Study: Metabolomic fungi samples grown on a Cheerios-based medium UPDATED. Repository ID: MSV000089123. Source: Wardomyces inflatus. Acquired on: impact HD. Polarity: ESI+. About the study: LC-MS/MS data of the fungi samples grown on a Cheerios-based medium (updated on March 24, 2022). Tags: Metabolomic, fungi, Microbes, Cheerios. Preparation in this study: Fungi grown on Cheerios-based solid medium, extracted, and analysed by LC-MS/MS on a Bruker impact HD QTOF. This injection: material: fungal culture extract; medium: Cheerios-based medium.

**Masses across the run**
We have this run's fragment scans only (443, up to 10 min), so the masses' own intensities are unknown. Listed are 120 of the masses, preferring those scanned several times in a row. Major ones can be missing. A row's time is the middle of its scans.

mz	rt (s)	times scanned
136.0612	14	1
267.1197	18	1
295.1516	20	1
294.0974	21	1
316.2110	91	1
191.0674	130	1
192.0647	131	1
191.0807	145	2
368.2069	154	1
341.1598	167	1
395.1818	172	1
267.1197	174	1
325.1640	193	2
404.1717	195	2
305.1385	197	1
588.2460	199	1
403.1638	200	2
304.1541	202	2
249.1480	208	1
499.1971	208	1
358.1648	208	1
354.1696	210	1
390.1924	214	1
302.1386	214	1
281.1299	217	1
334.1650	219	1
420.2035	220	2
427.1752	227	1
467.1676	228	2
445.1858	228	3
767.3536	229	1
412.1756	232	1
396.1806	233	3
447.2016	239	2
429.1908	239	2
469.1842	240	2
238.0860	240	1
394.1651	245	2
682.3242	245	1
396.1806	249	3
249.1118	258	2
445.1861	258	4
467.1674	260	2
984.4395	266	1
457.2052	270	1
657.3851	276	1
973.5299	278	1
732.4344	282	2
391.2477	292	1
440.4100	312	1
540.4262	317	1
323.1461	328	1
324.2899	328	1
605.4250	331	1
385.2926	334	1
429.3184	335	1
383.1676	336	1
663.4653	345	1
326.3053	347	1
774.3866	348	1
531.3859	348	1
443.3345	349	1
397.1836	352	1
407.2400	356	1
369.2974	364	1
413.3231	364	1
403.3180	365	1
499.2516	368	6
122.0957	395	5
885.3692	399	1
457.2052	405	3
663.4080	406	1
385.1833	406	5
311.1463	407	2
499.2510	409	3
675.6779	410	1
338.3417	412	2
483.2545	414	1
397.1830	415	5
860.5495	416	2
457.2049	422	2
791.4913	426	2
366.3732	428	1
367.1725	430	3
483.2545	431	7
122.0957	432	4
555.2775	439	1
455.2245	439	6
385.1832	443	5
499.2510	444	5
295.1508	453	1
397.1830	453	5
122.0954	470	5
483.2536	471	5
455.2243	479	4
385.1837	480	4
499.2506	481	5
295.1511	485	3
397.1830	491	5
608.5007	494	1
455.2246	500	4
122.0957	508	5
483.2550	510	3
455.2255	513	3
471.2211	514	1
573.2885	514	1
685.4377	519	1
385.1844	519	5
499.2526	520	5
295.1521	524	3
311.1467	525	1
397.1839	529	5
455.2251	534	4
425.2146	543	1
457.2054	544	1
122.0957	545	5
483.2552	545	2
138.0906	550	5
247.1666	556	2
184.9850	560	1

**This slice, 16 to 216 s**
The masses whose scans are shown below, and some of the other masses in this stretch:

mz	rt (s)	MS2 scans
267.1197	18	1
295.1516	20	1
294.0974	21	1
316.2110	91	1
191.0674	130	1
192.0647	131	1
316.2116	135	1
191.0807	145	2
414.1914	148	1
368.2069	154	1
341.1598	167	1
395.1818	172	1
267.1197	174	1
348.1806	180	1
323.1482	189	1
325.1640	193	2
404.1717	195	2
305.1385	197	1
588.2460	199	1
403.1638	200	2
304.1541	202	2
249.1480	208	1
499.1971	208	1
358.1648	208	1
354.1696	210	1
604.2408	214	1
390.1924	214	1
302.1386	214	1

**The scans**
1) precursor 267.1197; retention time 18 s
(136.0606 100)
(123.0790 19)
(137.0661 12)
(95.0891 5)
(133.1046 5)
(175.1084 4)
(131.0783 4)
Best ion formula, uncertain: C10H15N6O3+. A better scan would help confirm this. Confidence 0.71.
Assigned peaks: 136.0606 C5H6N5+ loss of C5H9NO3
Candidates for C10H14N6O3 [M+H]+, with the chance of each: 2-(aminomethyl)-5-(6-aminopurin-9-yl)oxolane-3,4-diol, NCC1OC(n2cnc3c(N)ncnc32)C(O)C1O: 6%; 2'-Amino-2'-deoxyadenosine, Nc1ncnc2c1ncn2C1OC(CO)C(O)C1N: 4%; other: 90%

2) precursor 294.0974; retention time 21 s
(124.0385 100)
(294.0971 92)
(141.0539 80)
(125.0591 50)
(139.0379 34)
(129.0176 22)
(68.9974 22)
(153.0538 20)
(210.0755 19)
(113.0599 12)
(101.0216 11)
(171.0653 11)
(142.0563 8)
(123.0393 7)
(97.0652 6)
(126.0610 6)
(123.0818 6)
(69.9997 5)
Tentative formulas, best first: C14H16NO6+ 0.86. The first would be C14H15NO6 as [M+H]+. Under C14H16NO6+: assigned product ions: 210.0755 C10H12NO4+, 171.0653 C8H11O4+, 153.0538 C8H9O3+, 141.0539 C7H9O3+, 139.0379 C7H7O3+, 129.0176 C5H5O4+, 125.0591 C7H9O2+, 124.0385 C6H6NO2+, 113.0599 C6H9O2+, 97.0652 C6H9O+, 68.9974 C3HO2+. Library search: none.

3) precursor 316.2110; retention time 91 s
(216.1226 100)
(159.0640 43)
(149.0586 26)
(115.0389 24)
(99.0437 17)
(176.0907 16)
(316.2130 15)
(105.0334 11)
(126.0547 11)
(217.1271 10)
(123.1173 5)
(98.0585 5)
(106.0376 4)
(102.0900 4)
Tentatively COC(=O)CCC(=O)OCCN1C(C)(C)CC(O)CC1(C)C or a related isomer (C16H29NO5, [M+H]+). Confidence 0.52.
Assigned peaks: 99.0437 C5H7O2+; 105.0334 C7H5O+; 115.0389 C5H7O3+; 123.1173 C9H15+ loss of C7H15NO5; 126.0547 C6H8NO2+ loss of C10H22O3; 149.0586 C9H9O2+; 159.0640 C7H11O4+ loss of C9H19NO; 176.0907 C7H14NO4+ loss of C9H16O; 216.1226 C10H18NO4+ loss of C6H12O; 316.2130 C16H30NO5+ precursor
Candidates for C16H29NO5 [M+H]+, with the chance of each: COC(=O)CCC(=O)OCCN1C(C)(C)CC(O)CC1(C)C: 41%; C=C(CC(=O)OC)OOCCN1C(C)(C)CC(O)CC1(C)C: 7%; COC(=O)CCC(=O)OCCN1C(C)(C)CCC(O)C1(C)C: 5%; other: 47%

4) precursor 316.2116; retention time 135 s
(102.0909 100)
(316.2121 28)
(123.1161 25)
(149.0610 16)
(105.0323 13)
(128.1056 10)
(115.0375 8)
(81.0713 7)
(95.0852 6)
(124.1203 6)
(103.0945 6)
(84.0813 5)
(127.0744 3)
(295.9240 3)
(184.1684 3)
C16H30NO5+; most likely C16H29NO5 as [M+H]+. No structure assigned. Confidence 0.89. Likely class: Fatty Acyls.
Assigned peaks: 84.0813 C5H10N+; 95.0852 C7H11+; 102.0909 C5H12NO+; 105.0323 C7H5O+; 115.0375 C5H7O3+; 123.1161 C9H15+ loss of C7H15NO5; 128.1056 C7H14NO+ loss of C9H16O4; 316.2121 C16H30NO5+ precursor
Candidates for C16H29NO5 [M+H]+, with the chance of each: COC(=O)CCC(=O)OCCN1C(C)(C)CC(O)CC1(C)C: 21%; COC(=O)CCC(=O)OC1CC(C)(C)N(CCO)C(C)(C)C1 (in silico): 6%; other: 73%

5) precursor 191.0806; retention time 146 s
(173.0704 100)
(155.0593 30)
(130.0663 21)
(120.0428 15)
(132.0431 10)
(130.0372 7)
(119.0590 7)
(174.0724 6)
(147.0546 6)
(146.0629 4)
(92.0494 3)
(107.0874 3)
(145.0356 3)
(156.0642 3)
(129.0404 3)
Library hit: 2-[(1S)-1-hydroxyethyl]-1H-quinazolin-4-one; C10H10N2O2; [M+H]+; CC(O)c1nc(=O)c2ccccc2[nH]1. Belongs to Organoheterocyclic compounds > Diazanaphthalenes.
Assigned peaks: 92.0494 C6H6N+ loss of C4H5NO2; 119.0590 C7H7N2+ loss of C3H4O2; 132.0431 C8H6NO+ loss of C2H5NO; 147.0546 C8H7N2O+ loss of C2H4O; 155.0593 C10H7N2+ loss of 2 H2O; 173.0704 C10H9N2O+ loss of H2O

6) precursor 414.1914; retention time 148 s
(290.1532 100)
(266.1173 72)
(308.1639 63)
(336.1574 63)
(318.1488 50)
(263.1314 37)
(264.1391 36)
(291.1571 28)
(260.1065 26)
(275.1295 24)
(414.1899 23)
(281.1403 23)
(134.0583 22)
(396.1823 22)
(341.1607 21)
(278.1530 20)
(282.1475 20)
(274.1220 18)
C23H28NO6+; most likely C23H27NO6 as [M+H]+. No structure assigned. Confidence 0.82.
Assigned peaks: 263.1314 C18H17NO+•; 264.1391 C18H18NO+ loss of C5H10O5; 266.1173 C17H16NO2+ loss of C6H12O4; 275.1295 C19H17NO+•; 278.1530 C19H20NO+ loss of C4H8O5; 281.1403 C18H19NO2+•; 282.1475 C18H20NO2+ loss of C5H8O4; 290.1532 C20H20NO+ loss of C3H8O5; 308.1639 C20H22NO2+ loss of C3H6O4; 318.1488 C21H20NO2+; 336.1574 C21H22NO3+ loss of C2H6O3; 341.1607 C20H23NO4+•; 396.1823 C23H26NO5+ loss of H2O; 414.1899 C23H28NO6+ precursor
Candidates for C23H27NO6 [M+H]+, with the chance of each: CC(=O)OC1=C2CCOC3=C2C2=C1C1(O)CC4(O)N(CC(C)C1=O)CC(CC3)C24C: 6%; Miyaconitinone, C=C1CC23C(=O)C(=O)C4C5(C)CC(OC(C)=O)CC46C(C2C(=O)C1CC36O)N(C)C5: 4%; COC(=O)C1=C2CCOC3=C2C2=C1C1(O)CC4(O)N(CC(C)C1=O)CC(CC3)C24C: 3%; other: 87%

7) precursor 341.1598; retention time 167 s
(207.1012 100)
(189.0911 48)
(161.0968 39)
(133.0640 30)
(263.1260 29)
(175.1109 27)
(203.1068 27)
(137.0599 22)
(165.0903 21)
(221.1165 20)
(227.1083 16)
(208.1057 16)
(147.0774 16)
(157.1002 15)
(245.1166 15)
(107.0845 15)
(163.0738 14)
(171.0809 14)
C17H25O7+; most likely C17H24O7 as [M+H]+. No structure assigned. Confidence 0.83.
Assigned peaks: 107.0845 C8H11+; 133.0640 C9H9O+; 157.1002 C12H13+ loss of C5H12O7; 161.0968 C11H13O+ loss of C6H12O6; 163.0738 C10H11O2+ loss of C7H14O5; 165.0903 C10H13O2+ loss of C7H12O5; 171.0809 C12H11O+; 175.1109 C12H15O+ loss of C5H10O6; 189.0911 C12H13O2+ loss of C5H12O5; 203.1068 C13H15O2+ loss of C4H10O5; 207.1012 C12H15O3+ loss of C5H10O4; 221.1165 C13H17O3+ loss of C4H8O4; 245.1166 C15H17O3+; 263.1260 C15H19O4+ loss of C2H6O3

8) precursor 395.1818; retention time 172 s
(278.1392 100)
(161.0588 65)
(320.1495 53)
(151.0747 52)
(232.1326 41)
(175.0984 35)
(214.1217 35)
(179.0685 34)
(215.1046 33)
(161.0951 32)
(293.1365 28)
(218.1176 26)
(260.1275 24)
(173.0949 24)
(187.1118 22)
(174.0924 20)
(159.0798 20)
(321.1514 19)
Mass differences fit C2H5NO2 to 320.1495. Tentative formulas, best first: C19H27N2O7+ 0.32. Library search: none.

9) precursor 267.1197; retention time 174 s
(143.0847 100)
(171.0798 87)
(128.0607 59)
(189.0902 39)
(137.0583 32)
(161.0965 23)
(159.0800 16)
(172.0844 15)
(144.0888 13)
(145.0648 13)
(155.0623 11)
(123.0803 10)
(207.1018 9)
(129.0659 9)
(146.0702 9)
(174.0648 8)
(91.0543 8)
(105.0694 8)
Best ion formula, uncertain: C12H20NaO5+. This ion alone may not settle the call. Confidence 0.71.
Assigned peaks: 91.0543 C7H7+; 105.0694 C8H9+; 128.0607 C10H8+•; 143.0847 C11H11+; 145.0648 C10H9O+; 159.0800 C11H11O+; 161.0965 C11H13O+; 171.0798 C12H11O+; 189.0902 C12H13O2+; 207.1018 C12H15O3+

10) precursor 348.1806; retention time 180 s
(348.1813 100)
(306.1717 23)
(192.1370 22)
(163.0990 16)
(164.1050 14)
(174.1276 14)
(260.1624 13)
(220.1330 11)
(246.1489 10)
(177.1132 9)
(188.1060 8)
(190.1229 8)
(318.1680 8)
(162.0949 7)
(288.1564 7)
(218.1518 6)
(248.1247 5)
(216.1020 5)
Best ion formula, uncertain: C19H26NO5+. Confidence 0.55.
Assigned peaks: 163.0990 C10H13NO+•; 174.1276 C12H16N+ loss of C7H10O5; 188.1060 C12H14NO+ loss of C7H12O4; 190.1229 C12H16NO+ loss of C7H10O4; 192.1370 C12H18NO+ loss of C7H8O4; 216.1020 C13H14NO2+ loss of C6H12O3; 218.1518 C14H20NO+ loss of C5H6O4; 220.1330 C13H18NO2+ loss of C6H8O3; 246.1489 C15H20NO2+ loss of C4H6O3; 260.1624 C16H22NO2+ loss of C3H4O3; 306.1717 C17H24NO4+ loss of C2H2O; 318.1680 C18H24NO4+ loss of CH2O; 348.1813 C19H26NO5+ precursor

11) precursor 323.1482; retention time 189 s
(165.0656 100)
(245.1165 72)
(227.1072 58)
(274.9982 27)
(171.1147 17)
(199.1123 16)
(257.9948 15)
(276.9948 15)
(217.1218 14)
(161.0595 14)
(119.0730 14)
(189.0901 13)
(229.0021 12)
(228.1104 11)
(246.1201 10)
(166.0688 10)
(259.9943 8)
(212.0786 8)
C17H23O6+; most likely C17H22O6 as [M+H]+. No structure assigned. Some main peaks are unassigned, so the spectrum may be mixed.

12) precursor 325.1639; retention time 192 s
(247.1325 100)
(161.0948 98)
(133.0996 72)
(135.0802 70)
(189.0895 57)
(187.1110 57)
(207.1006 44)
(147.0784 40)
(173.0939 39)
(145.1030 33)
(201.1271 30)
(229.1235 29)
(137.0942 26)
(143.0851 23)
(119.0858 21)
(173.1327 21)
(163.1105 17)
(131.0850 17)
Best ion formula, uncertain: C17H25O6+. Confidence 0.60.
Assigned peaks: 119.0858 C9H11+; 131.0850 C10H11+ loss of C7H14O6; 135.0802 C9H11O+ loss of C8H14O5; 143.0851 C11H11+ loss of C6H14O6; 161.0948 C11H13O+ loss of C6H12O5; 163.1105 C11H15O+ loss of C6H10O5; 173.1327 C13H17+ loss of C4H8O6; 187.1110 C13H15O+ loss of C4H10O5; 189.0895 C12H13O2+ loss of C5H12O4; 201.1271 C14H17O+ loss of C3H8O5; 207.1006 C12H15O3+ loss of C5H10O3; 229.1235 C15H17O2+; 247.1325 C15H19O3+ loss of C2H6O3

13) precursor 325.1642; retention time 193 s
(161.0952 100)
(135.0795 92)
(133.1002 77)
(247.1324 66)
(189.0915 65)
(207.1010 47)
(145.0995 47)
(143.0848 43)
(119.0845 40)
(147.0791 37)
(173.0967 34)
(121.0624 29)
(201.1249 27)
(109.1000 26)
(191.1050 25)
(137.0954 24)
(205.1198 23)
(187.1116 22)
Best ion formula, uncertain: C17H25O6+. Confidence 0.60.
Assigned peaks: 109.1000 C8H13+; 119.0845 C9H11+; 133.1002 C10H13+ loss of C7H12O6; 135.0795 C9H11O+ loss of C8H14O5; 137.0954 C9H13O+ loss of C8H12O5; 143.0848 C11H11+ loss of C6H14O6; 147.0791 C10H11O+ loss of C7H14O5; 161.0952 C11H13O+ loss of C6H12O5; 173.0967 C12H13O+ loss of C5H12O5; 187.1116 C13H15O+ loss of C4H10O5; 189.0915 C12H13O2+ loss of C5H12O4; 191.1050 C12H15O2+ loss of C5H10O4; 207.1010 C12H15O3+ loss of C5H10O3; 247.1324 C15H19O3+ loss of C2H6O3

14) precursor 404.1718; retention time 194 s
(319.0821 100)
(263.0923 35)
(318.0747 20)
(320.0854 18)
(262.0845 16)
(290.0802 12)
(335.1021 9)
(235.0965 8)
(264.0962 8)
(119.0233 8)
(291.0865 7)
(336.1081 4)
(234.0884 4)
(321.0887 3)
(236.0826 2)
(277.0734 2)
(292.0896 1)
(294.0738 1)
Formula: undetermined. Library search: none.

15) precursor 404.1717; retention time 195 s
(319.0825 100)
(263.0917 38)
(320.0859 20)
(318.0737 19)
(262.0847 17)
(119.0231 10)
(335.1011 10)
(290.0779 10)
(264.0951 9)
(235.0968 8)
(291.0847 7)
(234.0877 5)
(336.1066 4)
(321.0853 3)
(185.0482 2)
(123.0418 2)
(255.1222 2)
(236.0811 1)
Tentative formulas, best first: C21H26NO7+ 0.57. Under C21H26NO7+: fragments: 291.0847 C15H15O6+, 263.0917 C14H15O5+, 235.0968 C13H15O4+. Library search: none.

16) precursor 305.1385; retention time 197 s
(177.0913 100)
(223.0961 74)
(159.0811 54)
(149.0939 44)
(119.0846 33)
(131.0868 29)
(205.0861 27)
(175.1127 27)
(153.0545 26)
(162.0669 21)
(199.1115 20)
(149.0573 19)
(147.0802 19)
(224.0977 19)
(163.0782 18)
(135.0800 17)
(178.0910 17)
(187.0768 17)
Best ion formula, uncertain: C17H21O5+. Confidence 0.78.
Assigned peaks: 119.0846 C9H11+ loss of C8H10O5; 135.0800 C9H11O+ loss of C8H10O4; 147.0802 C10H11O+ loss of C7H10O4; 153.0545 C8H9O3+ loss of C9H12O2; 159.0811 C11H11O+ loss of C6H10O4; 162.0669 C10H10O2+•; 175.1127 C12H15O+ loss of C5H6O4; 177.0913 C11H13O2+ loss of C6H8O3; 199.1115 C14H15O+ loss of C3H6O4; 205.0861 C12H13O3+ loss of C5H8O2; 223.0961 C12H15O4+ loss of C5H6O

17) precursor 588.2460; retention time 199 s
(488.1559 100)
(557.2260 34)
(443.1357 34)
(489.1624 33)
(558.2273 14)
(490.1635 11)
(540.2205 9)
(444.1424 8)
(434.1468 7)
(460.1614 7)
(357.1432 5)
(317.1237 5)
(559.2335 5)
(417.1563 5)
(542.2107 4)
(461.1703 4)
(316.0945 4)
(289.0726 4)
Tentative formulas, best first: C30H38NO11+ 0.26. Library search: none.

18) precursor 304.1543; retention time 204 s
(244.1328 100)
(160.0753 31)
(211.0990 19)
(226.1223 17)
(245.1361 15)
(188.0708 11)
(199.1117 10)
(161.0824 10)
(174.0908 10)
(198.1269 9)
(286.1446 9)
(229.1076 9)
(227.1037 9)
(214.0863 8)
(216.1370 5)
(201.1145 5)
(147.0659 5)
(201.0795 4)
C17H22NO4+; most likely C17H21NO4 as [M+H]+. No structure assigned. Confidence 0.94.
Assigned peaks: 147.0659 C6H11O4+ loss of C11H11N; 160.0753 C10H10NO+ loss of C7H12O3; 161.0824 C10H11NO+•; 174.0908 C11H12NO+ loss of C6H10O3; 188.0708 C11H10NO2+ loss of C6H12O2; 198.1269 C14H16N+ loss of C3H6O4; 199.1117 C14H15O+ loss of C3H7NO3; 211.0990 C14H13NO+•; 214.0863 C13H12NO2+ loss of C4H10O2; 216.1370 C14H18NO+ loss of C3H4O3; 226.1223 C15H16NO+ loss of C2H6O3; 244.1328 C15H18NO2+ loss of C2H4O2; 286.1446 C17H20NO3+ loss of H2O

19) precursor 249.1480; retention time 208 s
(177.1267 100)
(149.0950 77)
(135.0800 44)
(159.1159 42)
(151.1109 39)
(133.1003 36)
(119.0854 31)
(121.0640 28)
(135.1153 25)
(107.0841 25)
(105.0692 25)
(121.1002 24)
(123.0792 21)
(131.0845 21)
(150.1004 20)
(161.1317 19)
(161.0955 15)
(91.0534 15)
Ion formula C15H21O3+; adduct and structure open. Confidence 1.00.
Assigned peaks: 91.0534 C7H7+ loss of C8H14O3; 105.0692 C8H9+ loss of C7H12O3; 107.0841 C8H11+ loss of C7H10O3; 119.0854 C9H11+ loss of C6H10O3; 121.0640 C8H9O+ loss of C7H12O2; 121.1002 C9H13+ loss of C6H8O3; 131.0845 C10H11+ loss of C5H10O3; 133.1003 C10H13+ loss of C5H8O3; 135.0800 C9H11O+ loss of C6H10O2; 135.1153 C10H15+ loss of C5H6O3; 149.0950 C10H13O+ loss of C5H8O2; 151.1109 C10H15O+ loss of C5H6O2; 159.1159 C12H15+ loss of C3H6O3; 161.0955 C11H13O+ loss of C4H8O2; 161.1317 C12H17+ loss of C3H4O3; 177.1267 C12H17O+ loss of C3H4O2

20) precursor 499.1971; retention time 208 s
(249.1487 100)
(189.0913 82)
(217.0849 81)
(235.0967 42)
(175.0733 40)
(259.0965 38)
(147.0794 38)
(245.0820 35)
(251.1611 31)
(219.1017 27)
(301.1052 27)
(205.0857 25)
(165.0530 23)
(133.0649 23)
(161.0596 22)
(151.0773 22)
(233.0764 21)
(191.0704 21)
Best ion formula, uncertain: C27H31O9+. Confidence 0.66.
Assigned peaks: 133.0649 C9H9O+; 147.0794 C10H11O+; 161.0596 C10H9O2+; 165.0530 C9H9O3+; 189.0913 C12H13O2+; 191.0704 C11H11O3+; 205.0857 C12H13O3+; 217.0849 C13H13O3+; 219.1017 C13H15O3+; 235.0967 C13H15O4+; 245.0820 C14H13O4+; 249.1487 C15H21O3+; 259.0965 C15H15O4+; 301.1052 C17H17O5+ loss of C10H14O4

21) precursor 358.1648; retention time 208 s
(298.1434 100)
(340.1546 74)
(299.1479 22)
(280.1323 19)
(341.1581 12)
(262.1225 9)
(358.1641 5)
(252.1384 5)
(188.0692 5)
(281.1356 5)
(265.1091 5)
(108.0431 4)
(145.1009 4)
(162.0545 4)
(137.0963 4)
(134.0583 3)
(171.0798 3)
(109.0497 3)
Ion formula C20H24NO5+; adduct and structure open. Confidence 0.99.
Assigned peaks: 188.0692 C11H10NO2+ loss of C9H14O3; 252.1384 C17H18NO+ loss of C3H6O4; 262.1225 C18H16NO+; 280.1323 C18H18NO2+ loss of C2H6O3; 298.1434 C18H20NO3+ loss of C2H4O2; 340.1546 C20H22NO4+ loss of H2O; 358.1641 C20H24NO5+ precursor

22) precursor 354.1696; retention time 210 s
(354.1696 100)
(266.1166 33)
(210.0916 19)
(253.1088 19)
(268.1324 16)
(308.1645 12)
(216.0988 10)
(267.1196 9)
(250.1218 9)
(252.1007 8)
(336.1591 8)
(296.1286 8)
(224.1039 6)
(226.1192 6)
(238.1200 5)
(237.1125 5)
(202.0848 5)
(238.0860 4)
Ion formula C21H24NO4+; adduct and structure open. Confidence 0.98.
Assigned peaks: 202.0848 C12H12NO2+ loss of C9H12O2; 210.0916 C14H12NO+ loss of C7H12O3; 224.1039 C12H16O4+•; 226.1192 C12H18O4+•; 238.0860 C15H12NO2+ loss of C6H12O2; 238.1200 C13H18O4+•; 250.1218 C17H16NO+ loss of C4H8O3; 252.1007 C16H14NO2+ loss of C5H10O2; 253.1088 C16H15NO2+•; 266.1166 C17H16NO2+ loss of C4H8O2; 268.1324 C17H18NO2+ loss of C4H6O2; 296.1286 C18H18NO3+ loss of C3H6O; 308.1645 C20H22NO2+ loss of CH2O2; 336.1591 C21H22NO3+ loss of H2O; 354.1696 C21H24NO4+ precursor

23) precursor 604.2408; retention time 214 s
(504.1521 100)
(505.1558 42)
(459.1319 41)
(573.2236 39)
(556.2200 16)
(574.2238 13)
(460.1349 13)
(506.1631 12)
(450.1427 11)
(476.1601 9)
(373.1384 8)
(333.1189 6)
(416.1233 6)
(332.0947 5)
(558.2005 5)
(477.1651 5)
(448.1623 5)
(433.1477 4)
Tentative formulas, best first: C25H43NNaO12S+ 0.12. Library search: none.

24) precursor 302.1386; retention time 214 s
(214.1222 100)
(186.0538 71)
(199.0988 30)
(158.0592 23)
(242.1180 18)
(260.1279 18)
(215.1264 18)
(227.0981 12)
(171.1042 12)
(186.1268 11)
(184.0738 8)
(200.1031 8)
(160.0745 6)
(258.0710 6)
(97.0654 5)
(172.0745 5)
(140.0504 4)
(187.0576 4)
C17H20NO4+; most likely C17H19NO4 as [M+H]+. No structure assigned. Confidence 0.94.
Assigned peaks: 97.0654 C6H9O+; 140.0504 C10H6N+ loss of C7H14O4; 158.0592 C10H8NO+ loss of C7H12O3; 160.0745 C10H10NO+ loss of C7H10O3; 171.1042 C12H13N+•; 172.0745 C11H10NO+ loss of C6H10O3; 186.0538 C11H8NO2+ loss of C6H12O2; 186.1268 C13H16N+ loss of C4H4O4; 199.0988 C13H13NO+•; 214.1222 C14H16NO+ loss of C3H4O3; 242.1180 C15H16NO2+ loss of C2H4O2; 260.1279 C15H18NO3+ loss of C2H2O

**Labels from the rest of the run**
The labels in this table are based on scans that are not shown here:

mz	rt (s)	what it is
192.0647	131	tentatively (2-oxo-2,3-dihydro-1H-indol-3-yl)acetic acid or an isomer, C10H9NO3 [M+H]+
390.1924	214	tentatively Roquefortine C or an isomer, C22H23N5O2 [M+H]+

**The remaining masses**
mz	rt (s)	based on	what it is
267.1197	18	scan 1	tentatively C10H15N6O3+
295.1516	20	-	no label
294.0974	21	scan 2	no label
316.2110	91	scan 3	tentatively COC(=O)CCC(=O)OCCN1C(C)(C)CC(O)CC1(C)C or an isomer, C16H29NO5 [M+H]+, usually a lab contaminant
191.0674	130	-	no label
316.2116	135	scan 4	probably C16H29NO5 [M+H]+
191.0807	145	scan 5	putatively 2-[(1S)-1-hydroxyethyl]-1H-quinazolin-4-one, C10H10N2O2 [M+H]+
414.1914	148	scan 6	probably C23H27NO6 [M+H]+
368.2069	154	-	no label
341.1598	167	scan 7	probably C17H24O7 [M+H]+
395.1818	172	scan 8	no label
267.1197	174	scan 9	tentatively C12H20NaO5+
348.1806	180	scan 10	tentatively C19H26NO5+
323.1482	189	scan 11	probably C17H22O6 [M+H]+ (the spectrum may be mixed)
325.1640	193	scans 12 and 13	tentatively C17H25O6+
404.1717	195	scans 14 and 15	no label
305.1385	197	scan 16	tentatively C17H21O5+
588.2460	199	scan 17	no label
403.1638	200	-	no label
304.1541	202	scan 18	probably C17H21NO4 [M+H]+
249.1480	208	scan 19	C15H21O3+
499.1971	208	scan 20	tentatively C27H31O9+
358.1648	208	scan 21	C20H24NO5+
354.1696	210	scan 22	C21H24NO4+
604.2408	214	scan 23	no label
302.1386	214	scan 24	probably C17H19NO4 [M+H]+